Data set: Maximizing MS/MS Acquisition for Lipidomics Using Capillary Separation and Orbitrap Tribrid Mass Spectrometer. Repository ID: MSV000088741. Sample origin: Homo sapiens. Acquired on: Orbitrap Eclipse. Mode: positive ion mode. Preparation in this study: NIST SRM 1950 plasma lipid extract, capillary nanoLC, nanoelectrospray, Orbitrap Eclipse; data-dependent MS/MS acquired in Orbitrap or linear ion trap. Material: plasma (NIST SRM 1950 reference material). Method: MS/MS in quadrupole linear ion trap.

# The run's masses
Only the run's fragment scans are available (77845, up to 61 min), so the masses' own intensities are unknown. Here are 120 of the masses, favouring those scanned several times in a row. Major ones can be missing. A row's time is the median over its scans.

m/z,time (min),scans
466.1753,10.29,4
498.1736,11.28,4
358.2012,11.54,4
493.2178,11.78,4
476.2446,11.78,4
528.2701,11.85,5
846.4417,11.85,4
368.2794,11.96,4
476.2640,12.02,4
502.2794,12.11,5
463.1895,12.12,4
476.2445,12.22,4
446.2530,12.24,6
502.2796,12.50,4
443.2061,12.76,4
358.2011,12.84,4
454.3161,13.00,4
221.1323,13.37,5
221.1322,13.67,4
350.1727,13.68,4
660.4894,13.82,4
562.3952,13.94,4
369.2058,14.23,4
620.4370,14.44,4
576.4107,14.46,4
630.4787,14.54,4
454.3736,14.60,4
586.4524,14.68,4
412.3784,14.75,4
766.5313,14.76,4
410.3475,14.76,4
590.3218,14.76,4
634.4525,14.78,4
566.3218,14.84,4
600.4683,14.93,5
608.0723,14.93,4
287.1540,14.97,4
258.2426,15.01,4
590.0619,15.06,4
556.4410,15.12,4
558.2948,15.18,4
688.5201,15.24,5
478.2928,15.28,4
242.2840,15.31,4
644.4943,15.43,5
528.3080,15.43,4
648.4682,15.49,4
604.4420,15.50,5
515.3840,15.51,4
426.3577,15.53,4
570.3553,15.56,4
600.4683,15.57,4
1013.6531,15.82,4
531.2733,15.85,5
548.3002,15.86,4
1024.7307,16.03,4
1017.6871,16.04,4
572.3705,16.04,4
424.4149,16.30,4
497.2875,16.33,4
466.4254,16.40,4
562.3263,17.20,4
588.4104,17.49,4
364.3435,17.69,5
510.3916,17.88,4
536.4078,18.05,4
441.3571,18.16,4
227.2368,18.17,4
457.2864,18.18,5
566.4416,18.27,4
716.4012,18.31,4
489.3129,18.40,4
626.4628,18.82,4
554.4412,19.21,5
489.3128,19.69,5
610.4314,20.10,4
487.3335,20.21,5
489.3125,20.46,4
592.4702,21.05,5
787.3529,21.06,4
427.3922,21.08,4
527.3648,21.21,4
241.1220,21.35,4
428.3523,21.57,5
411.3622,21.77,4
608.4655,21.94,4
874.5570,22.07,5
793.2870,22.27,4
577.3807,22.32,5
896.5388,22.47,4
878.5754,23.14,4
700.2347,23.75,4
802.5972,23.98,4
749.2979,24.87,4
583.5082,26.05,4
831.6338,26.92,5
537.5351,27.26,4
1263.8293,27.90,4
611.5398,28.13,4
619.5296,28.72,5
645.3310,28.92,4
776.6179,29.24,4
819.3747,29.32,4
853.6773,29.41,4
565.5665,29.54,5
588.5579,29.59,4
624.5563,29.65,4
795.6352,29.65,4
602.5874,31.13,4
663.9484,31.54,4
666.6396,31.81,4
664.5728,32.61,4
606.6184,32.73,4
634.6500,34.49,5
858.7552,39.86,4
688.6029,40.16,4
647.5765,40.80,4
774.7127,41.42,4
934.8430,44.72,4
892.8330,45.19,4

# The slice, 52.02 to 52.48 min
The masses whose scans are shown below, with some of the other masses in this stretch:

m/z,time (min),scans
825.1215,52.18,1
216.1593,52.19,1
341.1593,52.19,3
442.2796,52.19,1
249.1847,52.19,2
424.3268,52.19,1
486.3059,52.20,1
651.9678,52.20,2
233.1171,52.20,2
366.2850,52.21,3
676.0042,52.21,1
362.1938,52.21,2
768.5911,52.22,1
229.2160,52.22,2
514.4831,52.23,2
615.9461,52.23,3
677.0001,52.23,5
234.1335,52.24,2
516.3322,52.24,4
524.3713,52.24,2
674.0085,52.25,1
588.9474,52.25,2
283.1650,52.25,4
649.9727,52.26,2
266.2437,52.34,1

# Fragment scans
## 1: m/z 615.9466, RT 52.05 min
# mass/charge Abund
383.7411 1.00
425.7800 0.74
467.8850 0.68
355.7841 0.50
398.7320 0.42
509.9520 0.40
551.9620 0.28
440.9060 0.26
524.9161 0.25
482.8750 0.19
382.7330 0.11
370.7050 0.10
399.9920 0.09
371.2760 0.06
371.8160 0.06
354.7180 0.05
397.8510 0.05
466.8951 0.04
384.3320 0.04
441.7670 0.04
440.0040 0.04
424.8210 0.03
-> Likely inorganic or metal-containing ion. (p = 0.65)

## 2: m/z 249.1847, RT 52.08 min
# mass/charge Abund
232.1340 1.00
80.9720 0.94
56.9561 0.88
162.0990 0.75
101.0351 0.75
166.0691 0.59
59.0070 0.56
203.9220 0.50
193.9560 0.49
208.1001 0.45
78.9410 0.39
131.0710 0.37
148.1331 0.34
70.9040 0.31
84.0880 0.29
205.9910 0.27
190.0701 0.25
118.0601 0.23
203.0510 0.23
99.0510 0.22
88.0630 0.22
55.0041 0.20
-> No formula scored well. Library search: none.

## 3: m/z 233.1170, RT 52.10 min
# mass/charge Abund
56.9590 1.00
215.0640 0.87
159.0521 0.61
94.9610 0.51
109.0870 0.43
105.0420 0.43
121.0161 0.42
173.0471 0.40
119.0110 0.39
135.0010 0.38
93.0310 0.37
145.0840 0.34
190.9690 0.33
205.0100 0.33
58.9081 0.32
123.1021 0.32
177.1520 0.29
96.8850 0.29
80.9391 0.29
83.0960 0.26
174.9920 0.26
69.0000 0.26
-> Ion formula probably C14H17O3+. This scan alone may not settle the call. Some main peaks are unassigned, so the spectrum may be mixed.

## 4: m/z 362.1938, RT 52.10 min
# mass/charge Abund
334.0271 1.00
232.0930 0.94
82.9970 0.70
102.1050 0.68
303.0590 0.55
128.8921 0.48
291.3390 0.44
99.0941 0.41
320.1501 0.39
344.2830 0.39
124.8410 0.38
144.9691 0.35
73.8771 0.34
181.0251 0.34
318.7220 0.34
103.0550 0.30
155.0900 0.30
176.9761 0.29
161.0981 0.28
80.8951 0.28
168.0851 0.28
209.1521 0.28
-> Ion formula probably C18H29NNaO5+. Another ion of the same compound would help confirm this.

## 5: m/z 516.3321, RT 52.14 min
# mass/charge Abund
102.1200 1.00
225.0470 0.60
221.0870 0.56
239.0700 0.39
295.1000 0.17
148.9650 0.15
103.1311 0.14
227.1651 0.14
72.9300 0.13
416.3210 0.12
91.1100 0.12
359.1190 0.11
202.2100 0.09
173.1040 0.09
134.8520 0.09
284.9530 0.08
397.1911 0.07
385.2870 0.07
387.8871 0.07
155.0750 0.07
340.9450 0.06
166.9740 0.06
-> Ion formula probably C30H46NO6+. Some main peaks are unassigned, so the spectrum may be mixed.

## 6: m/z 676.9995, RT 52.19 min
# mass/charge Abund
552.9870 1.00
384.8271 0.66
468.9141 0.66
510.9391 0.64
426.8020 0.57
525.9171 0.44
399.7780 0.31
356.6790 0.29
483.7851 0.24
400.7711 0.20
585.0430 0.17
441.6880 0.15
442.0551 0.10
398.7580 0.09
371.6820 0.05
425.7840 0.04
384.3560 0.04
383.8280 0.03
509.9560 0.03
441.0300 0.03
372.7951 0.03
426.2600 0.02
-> Likely inorganic or metal-containing ion. (p = 0.65)

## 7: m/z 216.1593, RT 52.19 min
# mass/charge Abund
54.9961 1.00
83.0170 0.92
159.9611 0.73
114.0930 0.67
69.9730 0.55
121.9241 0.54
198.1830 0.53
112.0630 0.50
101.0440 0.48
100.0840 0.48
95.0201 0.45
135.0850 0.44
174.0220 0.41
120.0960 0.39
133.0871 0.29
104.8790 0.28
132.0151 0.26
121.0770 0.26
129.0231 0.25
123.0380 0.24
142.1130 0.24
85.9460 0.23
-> Ion formula probably C11H22NO3+. Some main peaks are unassigned, so the spectrum may be mixed.

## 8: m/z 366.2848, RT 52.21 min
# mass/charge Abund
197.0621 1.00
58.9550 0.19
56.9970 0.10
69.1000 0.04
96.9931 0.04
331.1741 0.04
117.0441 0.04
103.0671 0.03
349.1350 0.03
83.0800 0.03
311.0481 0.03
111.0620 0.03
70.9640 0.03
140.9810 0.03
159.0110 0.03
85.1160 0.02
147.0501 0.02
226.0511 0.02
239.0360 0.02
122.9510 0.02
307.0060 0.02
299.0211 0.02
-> Ion formula probably C18H40NO6+. This scan alone may not settle the call. Some main peaks are unassigned, so the spectrum may be mixed.

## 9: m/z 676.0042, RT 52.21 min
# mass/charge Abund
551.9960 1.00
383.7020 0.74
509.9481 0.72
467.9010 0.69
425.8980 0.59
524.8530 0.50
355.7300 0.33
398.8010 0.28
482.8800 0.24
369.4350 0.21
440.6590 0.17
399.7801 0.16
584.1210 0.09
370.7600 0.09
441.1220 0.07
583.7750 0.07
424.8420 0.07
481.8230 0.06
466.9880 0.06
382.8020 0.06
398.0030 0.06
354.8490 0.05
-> Likely inorganic or metal-containing ion. (p = 0.65)

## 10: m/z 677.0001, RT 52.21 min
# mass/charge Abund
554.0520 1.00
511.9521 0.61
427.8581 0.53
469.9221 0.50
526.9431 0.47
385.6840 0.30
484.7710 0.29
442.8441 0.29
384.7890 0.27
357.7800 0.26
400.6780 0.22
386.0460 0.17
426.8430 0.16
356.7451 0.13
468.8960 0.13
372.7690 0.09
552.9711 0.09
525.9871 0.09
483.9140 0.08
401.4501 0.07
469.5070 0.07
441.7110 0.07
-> Likely inorganic or metal-containing ion. (p = 0.65)

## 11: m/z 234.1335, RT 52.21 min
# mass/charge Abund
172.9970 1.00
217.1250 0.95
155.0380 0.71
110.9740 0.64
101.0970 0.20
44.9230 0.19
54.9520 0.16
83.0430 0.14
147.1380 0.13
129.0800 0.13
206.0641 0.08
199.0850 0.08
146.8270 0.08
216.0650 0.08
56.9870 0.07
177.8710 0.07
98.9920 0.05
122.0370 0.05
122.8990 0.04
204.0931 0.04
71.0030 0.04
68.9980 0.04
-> Ion formula probably C10H20NO5+. Some main peaks are unassigned, so the spectrum may be mixed.

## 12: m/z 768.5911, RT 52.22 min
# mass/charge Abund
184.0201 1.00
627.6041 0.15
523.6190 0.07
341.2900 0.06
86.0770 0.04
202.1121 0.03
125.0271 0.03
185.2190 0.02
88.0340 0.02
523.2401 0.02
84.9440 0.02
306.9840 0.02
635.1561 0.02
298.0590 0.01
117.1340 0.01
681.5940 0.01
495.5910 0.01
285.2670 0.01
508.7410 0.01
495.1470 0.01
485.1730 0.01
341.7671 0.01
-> Ion formula probably C44H83NO7P+. Some main peaks are unassigned, so the spectrum may be mixed.

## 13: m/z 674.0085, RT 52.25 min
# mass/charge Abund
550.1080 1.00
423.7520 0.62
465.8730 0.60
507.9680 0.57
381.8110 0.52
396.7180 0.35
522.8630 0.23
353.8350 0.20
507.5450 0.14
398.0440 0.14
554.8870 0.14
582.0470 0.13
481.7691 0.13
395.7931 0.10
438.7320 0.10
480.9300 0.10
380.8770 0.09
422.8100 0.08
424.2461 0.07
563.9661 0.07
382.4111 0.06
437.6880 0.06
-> Likely inorganic or metal-containing ion. (p = 0.65)

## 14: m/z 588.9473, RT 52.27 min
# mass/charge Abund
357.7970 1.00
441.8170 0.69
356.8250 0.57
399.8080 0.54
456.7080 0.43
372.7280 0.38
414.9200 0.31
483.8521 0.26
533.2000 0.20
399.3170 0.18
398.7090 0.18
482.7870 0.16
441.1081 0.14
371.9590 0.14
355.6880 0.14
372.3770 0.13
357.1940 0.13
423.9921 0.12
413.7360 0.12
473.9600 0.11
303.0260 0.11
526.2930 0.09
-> Likely inorganic or metal-containing ion. (p = 0.65)

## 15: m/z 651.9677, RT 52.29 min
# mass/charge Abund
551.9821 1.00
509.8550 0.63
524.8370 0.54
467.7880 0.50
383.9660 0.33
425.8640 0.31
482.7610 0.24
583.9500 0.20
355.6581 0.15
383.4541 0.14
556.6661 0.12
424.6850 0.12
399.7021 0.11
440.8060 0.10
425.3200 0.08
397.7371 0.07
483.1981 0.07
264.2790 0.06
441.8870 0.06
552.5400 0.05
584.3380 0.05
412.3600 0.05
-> Likely inorganic or metal-containing ion. (p = 0.65)

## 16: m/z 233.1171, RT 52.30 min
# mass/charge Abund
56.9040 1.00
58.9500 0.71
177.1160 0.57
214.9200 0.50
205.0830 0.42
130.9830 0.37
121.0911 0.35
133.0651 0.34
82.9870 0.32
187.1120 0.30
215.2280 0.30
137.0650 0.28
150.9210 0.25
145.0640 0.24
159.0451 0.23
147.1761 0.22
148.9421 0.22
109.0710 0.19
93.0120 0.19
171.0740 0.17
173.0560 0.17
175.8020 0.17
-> Ion formula probably C14H17O3+.

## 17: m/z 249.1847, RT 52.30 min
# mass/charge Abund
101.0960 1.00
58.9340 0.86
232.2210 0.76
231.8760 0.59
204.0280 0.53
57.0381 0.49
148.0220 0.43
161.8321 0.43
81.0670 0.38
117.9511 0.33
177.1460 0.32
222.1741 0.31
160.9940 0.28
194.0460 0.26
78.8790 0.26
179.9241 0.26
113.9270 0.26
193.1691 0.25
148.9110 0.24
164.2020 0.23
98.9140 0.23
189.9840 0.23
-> Ion formula probably C16H25O2+. Some main peaks are unassigned, so the spectrum may be mixed.

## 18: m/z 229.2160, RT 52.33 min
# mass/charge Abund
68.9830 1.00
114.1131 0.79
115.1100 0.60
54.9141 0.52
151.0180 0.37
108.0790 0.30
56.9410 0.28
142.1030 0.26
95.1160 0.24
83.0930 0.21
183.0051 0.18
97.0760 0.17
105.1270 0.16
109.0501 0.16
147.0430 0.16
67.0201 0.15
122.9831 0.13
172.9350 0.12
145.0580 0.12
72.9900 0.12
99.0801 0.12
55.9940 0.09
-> The ion at 115.1100 would be the monomer if this is a proton-bound dimer. No formula scored well. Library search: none.

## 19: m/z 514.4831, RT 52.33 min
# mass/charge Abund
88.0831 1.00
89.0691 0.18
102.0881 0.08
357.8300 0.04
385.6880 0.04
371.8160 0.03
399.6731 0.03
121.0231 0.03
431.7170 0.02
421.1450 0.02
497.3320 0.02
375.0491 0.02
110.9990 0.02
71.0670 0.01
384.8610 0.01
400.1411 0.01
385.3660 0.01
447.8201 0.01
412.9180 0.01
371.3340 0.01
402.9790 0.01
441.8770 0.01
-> Ion formula probably C31H64NO4+. This scan alone may not settle the call. Some main peaks are unassigned, so the spectrum may be mixed.

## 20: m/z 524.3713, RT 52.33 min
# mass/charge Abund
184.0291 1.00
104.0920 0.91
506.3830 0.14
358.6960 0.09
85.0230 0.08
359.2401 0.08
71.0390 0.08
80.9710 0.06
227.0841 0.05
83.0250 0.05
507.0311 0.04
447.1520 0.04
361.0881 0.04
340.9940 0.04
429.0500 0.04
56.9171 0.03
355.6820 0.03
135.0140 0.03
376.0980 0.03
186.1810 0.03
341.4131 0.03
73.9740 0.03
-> Composition C26H55NO7P+; not identified further. This scan alone may not settle the call.

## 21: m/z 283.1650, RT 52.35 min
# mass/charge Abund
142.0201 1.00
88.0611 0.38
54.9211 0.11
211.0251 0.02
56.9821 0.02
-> Ion formula probably C14H23N2O4+. This scan alone may not settle the call. Some main peaks are unassigned, so the spectrum may be mixed.

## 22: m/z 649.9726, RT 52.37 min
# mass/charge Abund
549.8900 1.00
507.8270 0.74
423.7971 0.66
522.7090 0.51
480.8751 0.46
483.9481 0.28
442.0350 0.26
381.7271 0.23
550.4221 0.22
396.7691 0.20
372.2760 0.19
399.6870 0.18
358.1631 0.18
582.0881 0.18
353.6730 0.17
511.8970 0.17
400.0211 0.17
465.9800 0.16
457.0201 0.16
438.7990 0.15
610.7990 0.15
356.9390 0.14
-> Likely inorganic or metal-containing ion. (p = 0.65)

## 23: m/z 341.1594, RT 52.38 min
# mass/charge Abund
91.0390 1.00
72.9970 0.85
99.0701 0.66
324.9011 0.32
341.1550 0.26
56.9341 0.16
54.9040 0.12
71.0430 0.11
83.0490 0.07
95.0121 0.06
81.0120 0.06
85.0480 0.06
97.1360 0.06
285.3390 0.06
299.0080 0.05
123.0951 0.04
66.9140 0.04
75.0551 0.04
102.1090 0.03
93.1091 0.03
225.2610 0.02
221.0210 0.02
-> No formula scored well. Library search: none.

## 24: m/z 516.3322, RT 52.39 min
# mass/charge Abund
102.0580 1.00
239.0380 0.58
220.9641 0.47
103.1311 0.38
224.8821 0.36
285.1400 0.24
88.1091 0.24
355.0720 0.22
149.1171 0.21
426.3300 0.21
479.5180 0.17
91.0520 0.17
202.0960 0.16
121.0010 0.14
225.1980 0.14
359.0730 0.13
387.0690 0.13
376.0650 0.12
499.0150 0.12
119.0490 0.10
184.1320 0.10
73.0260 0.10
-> Ion formula probably C30H46NO6+. Some main peaks are unassigned, so the spectrum may be mixed.

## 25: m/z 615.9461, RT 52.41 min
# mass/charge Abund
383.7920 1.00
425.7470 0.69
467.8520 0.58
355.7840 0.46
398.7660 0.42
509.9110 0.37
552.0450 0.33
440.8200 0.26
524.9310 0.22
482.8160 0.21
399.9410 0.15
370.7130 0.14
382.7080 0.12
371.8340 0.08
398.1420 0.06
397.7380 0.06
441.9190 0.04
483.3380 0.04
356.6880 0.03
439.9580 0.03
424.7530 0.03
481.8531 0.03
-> Likely inorganic or metal-containing ion. (p = 0.65)

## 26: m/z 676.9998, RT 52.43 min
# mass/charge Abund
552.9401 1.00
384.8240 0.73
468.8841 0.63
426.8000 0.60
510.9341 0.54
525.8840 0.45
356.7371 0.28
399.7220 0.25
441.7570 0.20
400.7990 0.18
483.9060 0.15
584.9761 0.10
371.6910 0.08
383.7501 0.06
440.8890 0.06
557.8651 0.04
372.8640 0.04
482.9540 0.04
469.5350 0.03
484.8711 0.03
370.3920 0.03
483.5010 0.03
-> Likely inorganic or metal-containing ion. (p = 0.65)

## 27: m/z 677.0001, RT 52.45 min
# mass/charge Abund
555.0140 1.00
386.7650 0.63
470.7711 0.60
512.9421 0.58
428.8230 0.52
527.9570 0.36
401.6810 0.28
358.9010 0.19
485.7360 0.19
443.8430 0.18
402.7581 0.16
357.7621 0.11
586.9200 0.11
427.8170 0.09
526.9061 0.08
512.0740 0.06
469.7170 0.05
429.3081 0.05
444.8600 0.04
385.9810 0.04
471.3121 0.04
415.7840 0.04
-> Likely inorganic or metal-containing ion. (p = 0.65)

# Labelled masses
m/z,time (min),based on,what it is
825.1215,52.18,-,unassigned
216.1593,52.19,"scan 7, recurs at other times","tentatively C11H22NO3+ (the spectrum may be mixed) (perhaps background, or a peak's tail)"
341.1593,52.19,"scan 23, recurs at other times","unassigned (perhaps background, or a peak's tail)"
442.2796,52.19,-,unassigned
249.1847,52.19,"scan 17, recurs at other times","tentatively C16H25O2+ (the spectrum may be mixed) (perhaps background, or a peak's tail)"
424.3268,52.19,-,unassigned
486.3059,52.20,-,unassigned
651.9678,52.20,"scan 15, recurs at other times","probably an inorganic or metal-containing ion (perhaps background, or a peak's tail)"
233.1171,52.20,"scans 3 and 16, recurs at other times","tentatively C14H17O3+ (the spectrum may be mixed) (perhaps background, or a peak's tail)"
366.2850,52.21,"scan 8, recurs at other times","tentatively C18H40NO6+ (the spectrum may be mixed) (perhaps background, or a peak's tail)"
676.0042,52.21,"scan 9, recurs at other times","probably an inorganic or metal-containing ion (perhaps background, or a peak's tail)"
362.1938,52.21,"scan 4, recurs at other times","tentatively C18H29NNaO5+ (perhaps background, or a peak's tail)"
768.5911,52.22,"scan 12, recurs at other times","tentatively C44H83NO7P+ (the spectrum may be mixed) (perhaps background, or a peak's tail)"
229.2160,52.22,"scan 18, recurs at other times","unassigned (perhaps background, or a peak's tail)"
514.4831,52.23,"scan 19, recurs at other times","tentatively C31H64NO4+ (the spectrum may be mixed) (perhaps background, or a peak's tail)"
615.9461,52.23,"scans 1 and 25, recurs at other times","probably an inorganic or metal-containing ion (perhaps background, or a peak's tail)"
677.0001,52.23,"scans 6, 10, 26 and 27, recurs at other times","probably an inorganic or metal-containing ion (perhaps background, or a peak's tail)"
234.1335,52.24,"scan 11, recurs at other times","tentatively C10H20NO5+ (the spectrum may be mixed) (perhaps background, or a peak's tail)"
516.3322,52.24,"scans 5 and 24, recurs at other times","tentatively C30H46NO6+ (the spectrum may be mixed) (perhaps background, or a peak's tail)"
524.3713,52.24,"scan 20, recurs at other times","probably C26H55NO7P+ (perhaps background, or a peak's tail)"
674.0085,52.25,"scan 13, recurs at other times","probably an inorganic or metal-containing ion (perhaps background, or a peak's tail)"
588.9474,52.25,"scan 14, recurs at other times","probably an inorganic or metal-containing ion (perhaps background, or a peak's tail)"
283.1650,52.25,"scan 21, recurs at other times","tentatively C14H23N2O4+ (the spectrum may be mixed) (perhaps background, or a peak's tail)"
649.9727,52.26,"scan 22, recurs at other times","probably an inorganic or metal-containing ion (perhaps background, or a peak's tail)"
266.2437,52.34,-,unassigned